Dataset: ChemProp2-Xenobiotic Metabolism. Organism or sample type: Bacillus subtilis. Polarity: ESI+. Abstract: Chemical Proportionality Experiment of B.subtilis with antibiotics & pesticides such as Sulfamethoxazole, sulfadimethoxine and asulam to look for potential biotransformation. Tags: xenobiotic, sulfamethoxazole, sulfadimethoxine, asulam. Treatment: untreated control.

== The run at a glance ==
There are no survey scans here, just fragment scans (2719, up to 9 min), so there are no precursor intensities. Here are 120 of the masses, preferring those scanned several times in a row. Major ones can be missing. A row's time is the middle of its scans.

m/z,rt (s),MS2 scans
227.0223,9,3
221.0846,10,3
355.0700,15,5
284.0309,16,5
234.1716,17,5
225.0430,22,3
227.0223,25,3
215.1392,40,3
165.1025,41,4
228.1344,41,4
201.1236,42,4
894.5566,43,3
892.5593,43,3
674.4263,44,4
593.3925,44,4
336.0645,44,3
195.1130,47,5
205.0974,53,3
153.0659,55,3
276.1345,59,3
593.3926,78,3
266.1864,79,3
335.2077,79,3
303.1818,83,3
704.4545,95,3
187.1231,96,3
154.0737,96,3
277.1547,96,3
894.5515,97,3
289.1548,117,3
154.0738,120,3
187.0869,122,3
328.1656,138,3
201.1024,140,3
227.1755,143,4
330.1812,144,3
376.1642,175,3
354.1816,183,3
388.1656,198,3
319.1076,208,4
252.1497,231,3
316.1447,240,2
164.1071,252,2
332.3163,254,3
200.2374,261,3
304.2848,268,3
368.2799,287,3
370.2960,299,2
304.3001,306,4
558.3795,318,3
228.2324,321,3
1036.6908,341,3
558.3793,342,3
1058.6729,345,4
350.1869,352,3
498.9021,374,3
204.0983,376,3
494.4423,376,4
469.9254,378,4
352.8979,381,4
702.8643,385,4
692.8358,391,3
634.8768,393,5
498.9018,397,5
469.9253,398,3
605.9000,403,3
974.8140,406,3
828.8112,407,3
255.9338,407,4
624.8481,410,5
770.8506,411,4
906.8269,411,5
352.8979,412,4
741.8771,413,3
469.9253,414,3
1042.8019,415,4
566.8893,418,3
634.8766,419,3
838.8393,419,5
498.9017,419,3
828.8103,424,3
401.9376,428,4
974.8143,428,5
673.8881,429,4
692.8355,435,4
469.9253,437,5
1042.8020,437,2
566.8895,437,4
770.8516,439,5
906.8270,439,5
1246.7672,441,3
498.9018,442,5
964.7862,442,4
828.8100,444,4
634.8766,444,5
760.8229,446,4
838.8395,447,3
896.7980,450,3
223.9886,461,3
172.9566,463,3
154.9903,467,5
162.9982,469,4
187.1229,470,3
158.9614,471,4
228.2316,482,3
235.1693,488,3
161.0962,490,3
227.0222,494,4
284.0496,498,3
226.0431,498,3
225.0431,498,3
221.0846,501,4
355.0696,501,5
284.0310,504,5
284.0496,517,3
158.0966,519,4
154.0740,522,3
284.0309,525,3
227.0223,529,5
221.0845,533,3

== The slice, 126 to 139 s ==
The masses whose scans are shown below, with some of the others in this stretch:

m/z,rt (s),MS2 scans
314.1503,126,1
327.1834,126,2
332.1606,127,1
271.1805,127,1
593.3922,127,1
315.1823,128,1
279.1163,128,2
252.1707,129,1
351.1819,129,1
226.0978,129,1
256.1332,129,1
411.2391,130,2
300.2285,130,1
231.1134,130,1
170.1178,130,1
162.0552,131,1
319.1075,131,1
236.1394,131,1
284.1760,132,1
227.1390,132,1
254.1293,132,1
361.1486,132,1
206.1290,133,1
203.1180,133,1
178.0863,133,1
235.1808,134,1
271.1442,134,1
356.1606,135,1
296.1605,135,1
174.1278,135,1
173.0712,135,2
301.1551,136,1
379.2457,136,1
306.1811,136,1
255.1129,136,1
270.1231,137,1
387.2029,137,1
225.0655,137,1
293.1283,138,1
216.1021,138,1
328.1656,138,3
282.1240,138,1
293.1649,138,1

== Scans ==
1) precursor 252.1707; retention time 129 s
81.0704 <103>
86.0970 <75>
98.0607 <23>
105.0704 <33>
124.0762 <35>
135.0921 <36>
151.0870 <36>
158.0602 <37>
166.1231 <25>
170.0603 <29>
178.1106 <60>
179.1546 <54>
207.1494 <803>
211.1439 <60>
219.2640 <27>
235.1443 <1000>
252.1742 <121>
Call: Ion formula probably C13H22N3O2+. Estimated probability 0.82.
Peak assignments:
- 81.0704: C6H9+
- 86.0970: C5H12N+
- 179.1546: C11H19N2+
- 207.1494: C12H19N2O+
- 211.1439: C11H19N2O2+
- 235.1443: C13H19N2O2+
- 252.1742: C13H22N3O2+ precursor

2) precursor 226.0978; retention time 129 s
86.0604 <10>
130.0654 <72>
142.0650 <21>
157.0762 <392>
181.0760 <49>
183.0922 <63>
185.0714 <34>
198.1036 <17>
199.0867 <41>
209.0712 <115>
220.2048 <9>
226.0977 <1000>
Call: Ion C13H12N3O+, likely [M+H]+ of C13H11N3O; structure open. Estimated probability 0.99.
Peak assignments:
- 130.0654: C9H8N+
- 142.0650: C10H8N+
- 157.0762: C10H9N2+
- 181.0760: C12H9N2+
- 183.0922: C12H11N2+
- 185.0714: C11H9N2O+
- 198.1036: C12H12N3+
- 199.0867: C12H11N2O+
- 209.0712: C13H9N2O+
- 226.0977: C13H12N3O+ precursor
Ranked candidates for C13H11N3O [M+H]+:
- 5-[(Z)-indol-3-ylidenemethyl]-2-methyl-1H-imidazol-4-ol, Cc1nc(O)c(C=C2C=Nc3ccccc32)[nH]1: 0.48
- 5-(indol-2-ylidenemethyl)-2-methyl-1H-imidazol-4-ol, Cc1nc(O)c(C=C2C=c3ccccc3=N2)[nH]1: 0.17
- something else: 0.35

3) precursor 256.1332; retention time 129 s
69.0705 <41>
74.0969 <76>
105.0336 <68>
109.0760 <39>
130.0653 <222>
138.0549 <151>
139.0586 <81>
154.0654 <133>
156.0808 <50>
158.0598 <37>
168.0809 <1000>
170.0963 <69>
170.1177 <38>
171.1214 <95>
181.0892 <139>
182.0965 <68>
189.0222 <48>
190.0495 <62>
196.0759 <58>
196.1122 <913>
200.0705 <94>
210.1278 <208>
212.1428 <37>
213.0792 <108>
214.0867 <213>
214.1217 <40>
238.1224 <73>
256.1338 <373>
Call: Composition C16H18NO2+; not identified further. Estimated probability 0.99.
Peak assignments:
- 69.0705: C5H9+
- 74.0969: C4H12N+
- 105.0336: C7H5O+
- 130.0653: C9H8N+
- 138.0549: C7H8NO2+
- 154.0654: C11H8N+
- 156.0808: C11H10N+
- 168.0809: C12H10N+
- 170.0963: C12H12N+
- 181.0892: C13H11N+•
- 182.0965: C13H12N+
- 196.0759: C13H10NO+
- 196.1122: C14H14N+
- 200.0705: C12H10NO2+
- 210.1278: C15H16N+
- 213.0792: C13H11NO2+•
- 214.0867: C13H12NO2+
- 238.1224: C16H16NO+
- 256.1338: C16H18NO2+ precursor

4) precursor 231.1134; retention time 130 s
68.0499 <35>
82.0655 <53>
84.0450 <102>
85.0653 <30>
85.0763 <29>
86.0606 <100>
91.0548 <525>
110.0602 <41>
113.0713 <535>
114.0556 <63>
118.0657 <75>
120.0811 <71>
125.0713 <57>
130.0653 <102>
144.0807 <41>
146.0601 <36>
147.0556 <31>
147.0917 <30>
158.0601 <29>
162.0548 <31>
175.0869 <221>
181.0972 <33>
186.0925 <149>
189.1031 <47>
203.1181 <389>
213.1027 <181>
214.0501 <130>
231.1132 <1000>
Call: Composition C13H15N2O2+; not identified further. Estimated probability 0.99.
Peak assignments:
- 68.0499: C4H6N+
- 82.0655: C5H8N+
- 84.0450: C4H6NO+
- 85.0653: C5H9O+
- 85.0763: C4H9N2+
- 86.0606: C4H8NO+
- 91.0548: C7H7+
- 110.0602: C6H8NO+
- 113.0713: C5H9N2O+
- 114.0556: C5H8NO2+
- 118.0657: C8H8N+
- 120.0811: C8H10N+
- 125.0713: C6H9N2O+
- 130.0653: C9H8N+
- 144.0807: C10H10N+
- 146.0601: C9H8NO+
- 147.0556: C8H7N2O+
- 147.0917: C9H11N2+
- 158.0601: C10H8NO+
- 162.0548: C9H8NO2+
- 175.0869: C10H11N2O+
- 181.0972: C9H13N2O2+
- 186.0925: C12H12NO+
- 189.1031: C11H13N2O+
- 203.1181: C12H15N2O+
- 213.1027: C13H13N2O+
- 231.1132: C13H15N2O2+ precursor

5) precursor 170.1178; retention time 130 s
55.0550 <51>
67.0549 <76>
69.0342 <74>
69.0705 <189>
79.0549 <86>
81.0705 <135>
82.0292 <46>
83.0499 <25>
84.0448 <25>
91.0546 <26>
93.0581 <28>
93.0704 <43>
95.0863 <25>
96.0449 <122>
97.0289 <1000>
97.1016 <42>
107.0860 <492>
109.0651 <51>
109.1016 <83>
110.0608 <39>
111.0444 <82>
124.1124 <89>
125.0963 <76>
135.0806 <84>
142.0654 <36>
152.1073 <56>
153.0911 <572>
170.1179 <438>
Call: Ion C9H16NO2+, likely [M+H]+ of C9H15NO2; structure open. Estimated probability 0.82.
Peak assignments:
- 55.0550: C4H7+
- 67.0549: C5H7+
- 69.0342: C4H5O+
- 69.0705: C5H9+
- 79.0549: C6H7+
- 81.0705: C6H9+
- 82.0292: C4H4NO+
- 93.0704: C7H9+
- 96.0449: C5H6NO+
- 97.0289: C5H5O2+
- 97.1016: C7H13+
- 107.0860: C8H11+
- 109.0651: C7H9O+
- 109.1016: C8H13+
- 111.0444: C6H7O2+
- 124.1124: C8H14N+
- 125.0963: C8H13O+
- 135.0806: C9H11O+
- 152.1073: C9H14NO+
- 153.0911: C9H13O2+
- 170.1179: C9H16NO2+ precursor

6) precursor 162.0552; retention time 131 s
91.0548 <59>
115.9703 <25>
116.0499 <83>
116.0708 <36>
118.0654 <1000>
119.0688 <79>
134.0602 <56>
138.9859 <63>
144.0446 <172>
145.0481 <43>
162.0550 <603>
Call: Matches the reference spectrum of Indole-3-carboxylic acid. Formula C9H7NO2, ion [M+H]+, structure O=C(O)c1c[nH]c2ccccc12.
Peak assignments:
- 91.0548: C7H7+
- 116.0499: C8H6N+
- 118.0654: C8H8N+
- 134.0602: C8H8NO+
- 144.0446: C9H6NO+
- 162.0550: C9H8NO2+ precursor

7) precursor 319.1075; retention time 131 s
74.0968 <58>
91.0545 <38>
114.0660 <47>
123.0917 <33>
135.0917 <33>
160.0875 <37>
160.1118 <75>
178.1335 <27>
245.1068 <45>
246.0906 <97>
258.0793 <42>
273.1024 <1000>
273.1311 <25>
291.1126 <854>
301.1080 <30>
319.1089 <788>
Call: Ion C19H15N2O3+, likely [M+H]+ of C19H14N2O3; structure open. Estimated probability 0.97.
Peak assignments:
- 273.1024: C18H13N2O+
- 291.1126: C18H15N2O2+
- 319.1089: C19H15N2O3+ precursor
Ranked candidates for C19H14N2O3 [M+H]+:
- COc1ccccc1-c1nc(C(=O)O)cc2c1[nH]c1ccccc12: 0.34
- COc1cccc(-c2nc(C(=O)O)cc3c2[nH]c2ccccc23)c1: 0.05
- COc1ccc(-c2nc(C(=O)O)cc3c2[nH]c2ccccc23)cc1: 0.05
- O=C(O)c1cc2c([nH]c3ccccc32)c(-c2ccc(CO)cc2)n1: 0.04
- something else: 0.52

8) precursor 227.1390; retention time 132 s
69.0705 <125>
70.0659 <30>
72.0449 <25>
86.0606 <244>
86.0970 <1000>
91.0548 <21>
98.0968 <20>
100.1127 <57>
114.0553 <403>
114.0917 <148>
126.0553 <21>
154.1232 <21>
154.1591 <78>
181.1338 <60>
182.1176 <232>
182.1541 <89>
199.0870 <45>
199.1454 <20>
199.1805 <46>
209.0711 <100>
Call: Ion C11H19N2O3+, likely [M+H]+ of C11H18N2O3; structure open. Estimated probability 0.83.
Peak assignments:
- 69.0705: C5H9+
- 86.0606: C4H8NO+
- 86.0970: C5H12N+
- 100.1127: C6H14N+
- 114.0553: C5H8NO2+
- 114.0917: C6H12NO+
- 181.1338: C10H17N2O+
- 182.1176: C10H16NO2+
Ranked candidates for C11H18N2O3 [M+H]+:
- cyclo(L-Leu-L-4-Hyp), CC(C)CC1NC(=O)C2CC(O)CN2C1=O: 0.15
- CC(C)CC1NC(=O)C2C(O)CCN2C1=O: 0.11
- CCC(C)C1NC(=O)C2CC(O)CN2C1=O: 0.06
- CCC(C)C1NC(=O)C2C(O)CCN2C1=O: 0.04
- CC(C)CC1N=C(O)C2CCC(O)N2C1=O: 0.03
- something else: 0.61

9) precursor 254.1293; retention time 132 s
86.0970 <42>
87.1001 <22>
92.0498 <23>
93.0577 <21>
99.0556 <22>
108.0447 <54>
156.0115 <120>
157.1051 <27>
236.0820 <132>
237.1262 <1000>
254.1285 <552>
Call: By mass alone: 108.0447 C6H6NO+. Candidate ion formulas, none certain: C15H16N3O+, score 0.62. The first would be C15H15N3O as [M+H]+. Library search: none.

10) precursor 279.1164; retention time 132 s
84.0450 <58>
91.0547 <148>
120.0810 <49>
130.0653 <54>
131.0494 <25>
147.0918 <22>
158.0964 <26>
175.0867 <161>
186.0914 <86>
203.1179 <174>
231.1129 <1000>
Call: Ion C14H19N2O2S+, likely [M+H]+ of C14H18N2O2S; structure open. Estimated probability 1.00.
Peak assignments:
- 84.0450: C4H6NO+
- 91.0547: C7H7+
- 120.0810: C8H10N+
- 130.0653: C9H8N+
- 175.0867: C10H11N2O+
- 186.0914: C12H12NO+
- 203.1179: C12H15N2O+
- 231.1129: C13H15N2O2+
Ranked candidates for C14H18N2O2S [M+H]+:
- 3-benzyl-6-(2-methylsulfanylethyl)piperazine-2,5-dione, CSCCC1NC(=O)C(Cc2ccccc2)NC1=O (in silico): 0.21
- something else: 0.79

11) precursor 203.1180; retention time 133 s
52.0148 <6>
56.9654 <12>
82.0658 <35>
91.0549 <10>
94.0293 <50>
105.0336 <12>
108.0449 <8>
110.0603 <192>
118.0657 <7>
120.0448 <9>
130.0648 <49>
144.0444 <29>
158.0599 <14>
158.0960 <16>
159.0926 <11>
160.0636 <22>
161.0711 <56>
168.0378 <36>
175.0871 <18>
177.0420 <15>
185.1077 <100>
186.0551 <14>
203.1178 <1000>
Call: Composition C12H15N2O+; not identified further. Estimated probability 0.99.
Peak assignments:
- 82.0658: C5H8N+
- 91.0549: C7H7+
- 94.0293: C5H4NO+
- 105.0336: C7H5O+
- 108.0449: C6H6NO+
- 110.0603: C6H8NO+
- 120.0448: C7H6NO+
- 130.0648: C9H8N+
- 144.0444: C9H6NO+
- 158.0599: C10H8NO+
- 158.0960: C11H12N+
- 159.0926: C10H11N2+
- 160.0636: C9H8N2O+•
- 161.0711: C9H9N2O+
- 175.0871: C10H11N2O+
- 185.1077: C12H13N2+
- 203.1178: C12H15N2O+ precursor

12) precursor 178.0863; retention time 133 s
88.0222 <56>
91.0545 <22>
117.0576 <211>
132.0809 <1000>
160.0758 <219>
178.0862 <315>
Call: Composition C10H12NO2+; not identified further. Estimated probability 1.00.
Peak assignments:
- 117.0576: C8H7N+•
- 132.0809: C9H10N+
- 160.0758: C10H10NO+
- 178.0862: C10H12NO2+ precursor

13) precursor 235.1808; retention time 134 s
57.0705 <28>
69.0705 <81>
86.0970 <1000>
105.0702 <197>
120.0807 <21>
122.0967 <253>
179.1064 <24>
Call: Ion C14H23N2O+, likely [M+H]+ of C14H22N2O; structure open. Estimated probability 0.99.
Peak assignments:
- 69.0705: C5H9+
- 86.0970: C5H12N+
- 105.0702: C8H9+
- 122.0967: C8H12N+

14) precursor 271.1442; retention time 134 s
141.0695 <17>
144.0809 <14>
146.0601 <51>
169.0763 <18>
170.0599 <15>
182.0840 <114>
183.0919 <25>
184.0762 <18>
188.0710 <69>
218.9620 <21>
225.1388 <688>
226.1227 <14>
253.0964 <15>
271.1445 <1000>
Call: Composition C16H19N2O2+; not identified further. Estimated probability 0.99.
Peak assignments:
- 146.0601: C9H8NO+
- 182.0840: C12H10N2+•
- 188.0710: C11H10NO2+
- 225.1388: C15H17N2+
- 271.1445: C16H19N2O2+ precursor

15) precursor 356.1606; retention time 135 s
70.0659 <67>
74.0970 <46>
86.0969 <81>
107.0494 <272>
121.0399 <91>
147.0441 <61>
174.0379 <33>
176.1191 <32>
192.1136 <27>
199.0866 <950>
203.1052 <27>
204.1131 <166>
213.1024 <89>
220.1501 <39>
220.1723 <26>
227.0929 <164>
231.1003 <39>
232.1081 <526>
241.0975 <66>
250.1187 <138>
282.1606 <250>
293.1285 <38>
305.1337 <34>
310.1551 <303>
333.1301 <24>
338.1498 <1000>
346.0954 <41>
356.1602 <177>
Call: Ion C19H22N3O4+, likely [M+H]+ of C19H21N3O4; structure open. Estimated probability 0.81.
Peak assignments:
- 70.0659: C4H8N+
- 74.0970: C4H12N+
- 86.0969: C5H12N+
- 107.0494: C7H7O+
- 121.0399: C6H5N2O+
- 147.0441: C9H7O2+
- 199.0866: C12H11N2O+
- 204.1131: C11H14N3O+
- 213.1024: C13H13N2O+
- 232.1081: C12H14N3O2+
- 241.0975: C14H13N2O2+
- 250.1187: C12H16N3O3+
- 282.1606: C17H20N3O+
- 310.1551: C18H20N3O2+
- 338.1498: C19H20N3O3+
- 356.1602: C19H22N3O4+ precursor

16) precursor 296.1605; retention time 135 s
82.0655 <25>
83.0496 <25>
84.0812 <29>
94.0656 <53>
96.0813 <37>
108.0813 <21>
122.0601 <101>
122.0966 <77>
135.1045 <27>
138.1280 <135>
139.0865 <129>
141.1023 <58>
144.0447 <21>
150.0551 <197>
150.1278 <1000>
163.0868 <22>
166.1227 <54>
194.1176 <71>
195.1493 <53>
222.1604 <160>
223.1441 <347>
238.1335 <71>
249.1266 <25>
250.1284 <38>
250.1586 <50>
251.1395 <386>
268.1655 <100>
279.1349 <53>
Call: Ion formula probably C14H22N3O4+. Estimated probability 0.74.
Peak assignments:
- 94.0656: C6H8N+
- 122.0601: C7H8NO+
- 122.0966: C8H12N+
- 138.1280: C9H16N+
- 139.0865: C7H11N2O+
- 141.1023: C7H13N2O+
- 150.0551: C8H8NO2+
- 150.1278: C10H16N+
- 166.1227: C10H16NO+
- 194.1176: C11H16NO2+
- 195.1493: C11H19N2O+
- 222.1604: C12H20N3O+
- 223.1441: C12H19N2O2+
- 251.1395: C13H19N2O3+
- 268.1655: C13H22N3O3+
- 279.1349: C14H19N2O4+

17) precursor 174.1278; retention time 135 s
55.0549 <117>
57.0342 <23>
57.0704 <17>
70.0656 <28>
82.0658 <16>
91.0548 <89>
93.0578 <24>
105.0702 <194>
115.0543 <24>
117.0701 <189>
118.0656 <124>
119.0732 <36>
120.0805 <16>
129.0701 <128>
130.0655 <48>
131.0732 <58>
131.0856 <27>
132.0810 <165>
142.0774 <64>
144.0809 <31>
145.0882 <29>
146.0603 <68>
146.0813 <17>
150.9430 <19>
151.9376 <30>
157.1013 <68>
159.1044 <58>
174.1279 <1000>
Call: Composition C12H16N+; not identified further. Estimated probability 1.00.
Peak assignments:
- 55.0549: C4H7+
- 57.0704: C4H9+
- 70.0656: C4H8N+
- 82.0658: C5H8N+
- 91.0548: C7H7+
- 105.0702: C8H9+
- 115.0543: C9H7+
- 117.0701: C9H9+
- 118.0656: C8H8N+
- 120.0805: C8H10N+
- 129.0701: C10H9+
- 130.0655: C9H8N+
- 131.0732: C9H9N+•
- 131.0856: C10H11+
- 132.0810: C9H10N+
- 142.0774: C11H10+•
- 144.0809: C10H10N+
- 145.0882: C10H11N+•
- 157.1013: C12H13+
- 159.1044: C11H13N+•
- 174.1279: C12H16N+ precursor

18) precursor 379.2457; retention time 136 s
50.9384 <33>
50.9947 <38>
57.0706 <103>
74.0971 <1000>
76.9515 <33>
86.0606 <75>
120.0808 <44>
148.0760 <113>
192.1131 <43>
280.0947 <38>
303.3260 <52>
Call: By mass alone: 86.0606 C4H8NO+, 74.0971 C4H12N+. No confident formula. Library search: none.

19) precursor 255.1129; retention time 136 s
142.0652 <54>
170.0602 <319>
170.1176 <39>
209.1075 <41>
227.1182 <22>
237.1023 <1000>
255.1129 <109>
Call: Ion C15H15N2O2+, likely [M+H]+ of C15H14N2O2; structure open. Estimated probability 0.86.
Peak assignments:
- 142.0652: C10H8N+
- 170.0602: C11H8NO+
- 209.1075: C14H13N2+
- 237.1023: C15H13N2O+
- 255.1129: C15H15N2O2+ precursor

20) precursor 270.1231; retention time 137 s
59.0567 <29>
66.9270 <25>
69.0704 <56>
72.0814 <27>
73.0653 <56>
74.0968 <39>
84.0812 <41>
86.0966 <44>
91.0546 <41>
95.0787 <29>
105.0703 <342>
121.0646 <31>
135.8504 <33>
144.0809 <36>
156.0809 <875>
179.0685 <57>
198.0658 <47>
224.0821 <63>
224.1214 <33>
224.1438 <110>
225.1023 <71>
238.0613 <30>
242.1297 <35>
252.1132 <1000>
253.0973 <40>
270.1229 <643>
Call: Composition C15H16N3O2+; not identified further. Estimated probability 0.99.
Peak assignments:
- 69.0704: C5H9+
- 73.0653: C4H9O+
- 84.0812: C5H10N+
- 91.0546: C7H7+
- 105.0703: C8H9+
- 156.0809: C11H10N+
- 198.0658: C11H8N3O+
- 224.0821: C13H10N3O+
- 225.1023: C14H13N2O+
- 252.1132: C15H14N3O+
- 253.0973: C15H13N2O2+
- 270.1229: C15H16N3O2+ precursor

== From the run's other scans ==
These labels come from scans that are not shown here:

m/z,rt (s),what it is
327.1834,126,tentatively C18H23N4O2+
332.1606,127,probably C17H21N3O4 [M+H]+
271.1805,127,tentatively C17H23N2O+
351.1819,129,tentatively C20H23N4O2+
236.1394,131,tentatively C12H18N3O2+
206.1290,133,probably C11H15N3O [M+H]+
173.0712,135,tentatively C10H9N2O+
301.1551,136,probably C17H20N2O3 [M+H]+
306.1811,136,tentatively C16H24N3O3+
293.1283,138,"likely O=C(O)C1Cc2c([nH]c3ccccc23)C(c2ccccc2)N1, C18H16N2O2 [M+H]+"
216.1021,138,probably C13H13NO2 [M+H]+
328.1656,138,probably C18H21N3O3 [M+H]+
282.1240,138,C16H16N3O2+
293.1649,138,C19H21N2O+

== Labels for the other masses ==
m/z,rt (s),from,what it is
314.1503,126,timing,probably [M+H-H2O]+ of the molecule that gives 332.1606 (C17H21N3O4)
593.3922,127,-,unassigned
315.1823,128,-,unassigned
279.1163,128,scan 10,probably C14H18N2O2S [M+H]+
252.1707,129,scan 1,tentatively C13H22N3O2+
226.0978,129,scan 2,probably C13H11N3O [M+H]+
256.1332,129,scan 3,C16H18NO2+
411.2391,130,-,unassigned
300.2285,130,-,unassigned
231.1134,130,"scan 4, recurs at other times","C13H15N2O2+ (perhaps background, or a peak's tail)"
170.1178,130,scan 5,probably C9H15NO2 [M+H]+
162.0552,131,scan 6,"putatively Indole-3-carboxylic acid, C9H7NO2 [M+H]+"
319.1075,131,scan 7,probably C19H14N2O3 [M+H]+
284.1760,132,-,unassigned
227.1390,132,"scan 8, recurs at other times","probably C11H18N2O3 [M+H]+ (perhaps background, or a peak's tail)"
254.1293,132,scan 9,unassigned
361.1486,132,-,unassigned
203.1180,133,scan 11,C12H15N2O+
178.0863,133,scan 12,C10H12NO2+
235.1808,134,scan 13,probably C14H22N2O [M+H]+
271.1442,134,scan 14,C16H19N2O2+
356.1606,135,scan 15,probably C19H21N3O4 [M+H]+
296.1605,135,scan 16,tentatively C14H22N3O4+
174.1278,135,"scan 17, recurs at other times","C12H16N+ (perhaps background, or a peak's tail)"
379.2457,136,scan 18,unassigned
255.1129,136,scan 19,probably C15H14N2O2 [M+H]+
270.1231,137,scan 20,C15H16N3O2+
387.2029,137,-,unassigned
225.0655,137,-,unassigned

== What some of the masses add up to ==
- At 127 s, 2 masses probably come from one molecule, C17H21N3O4: 332.1606 [M+H]+ and 314.1503 [M+H-H2O]+.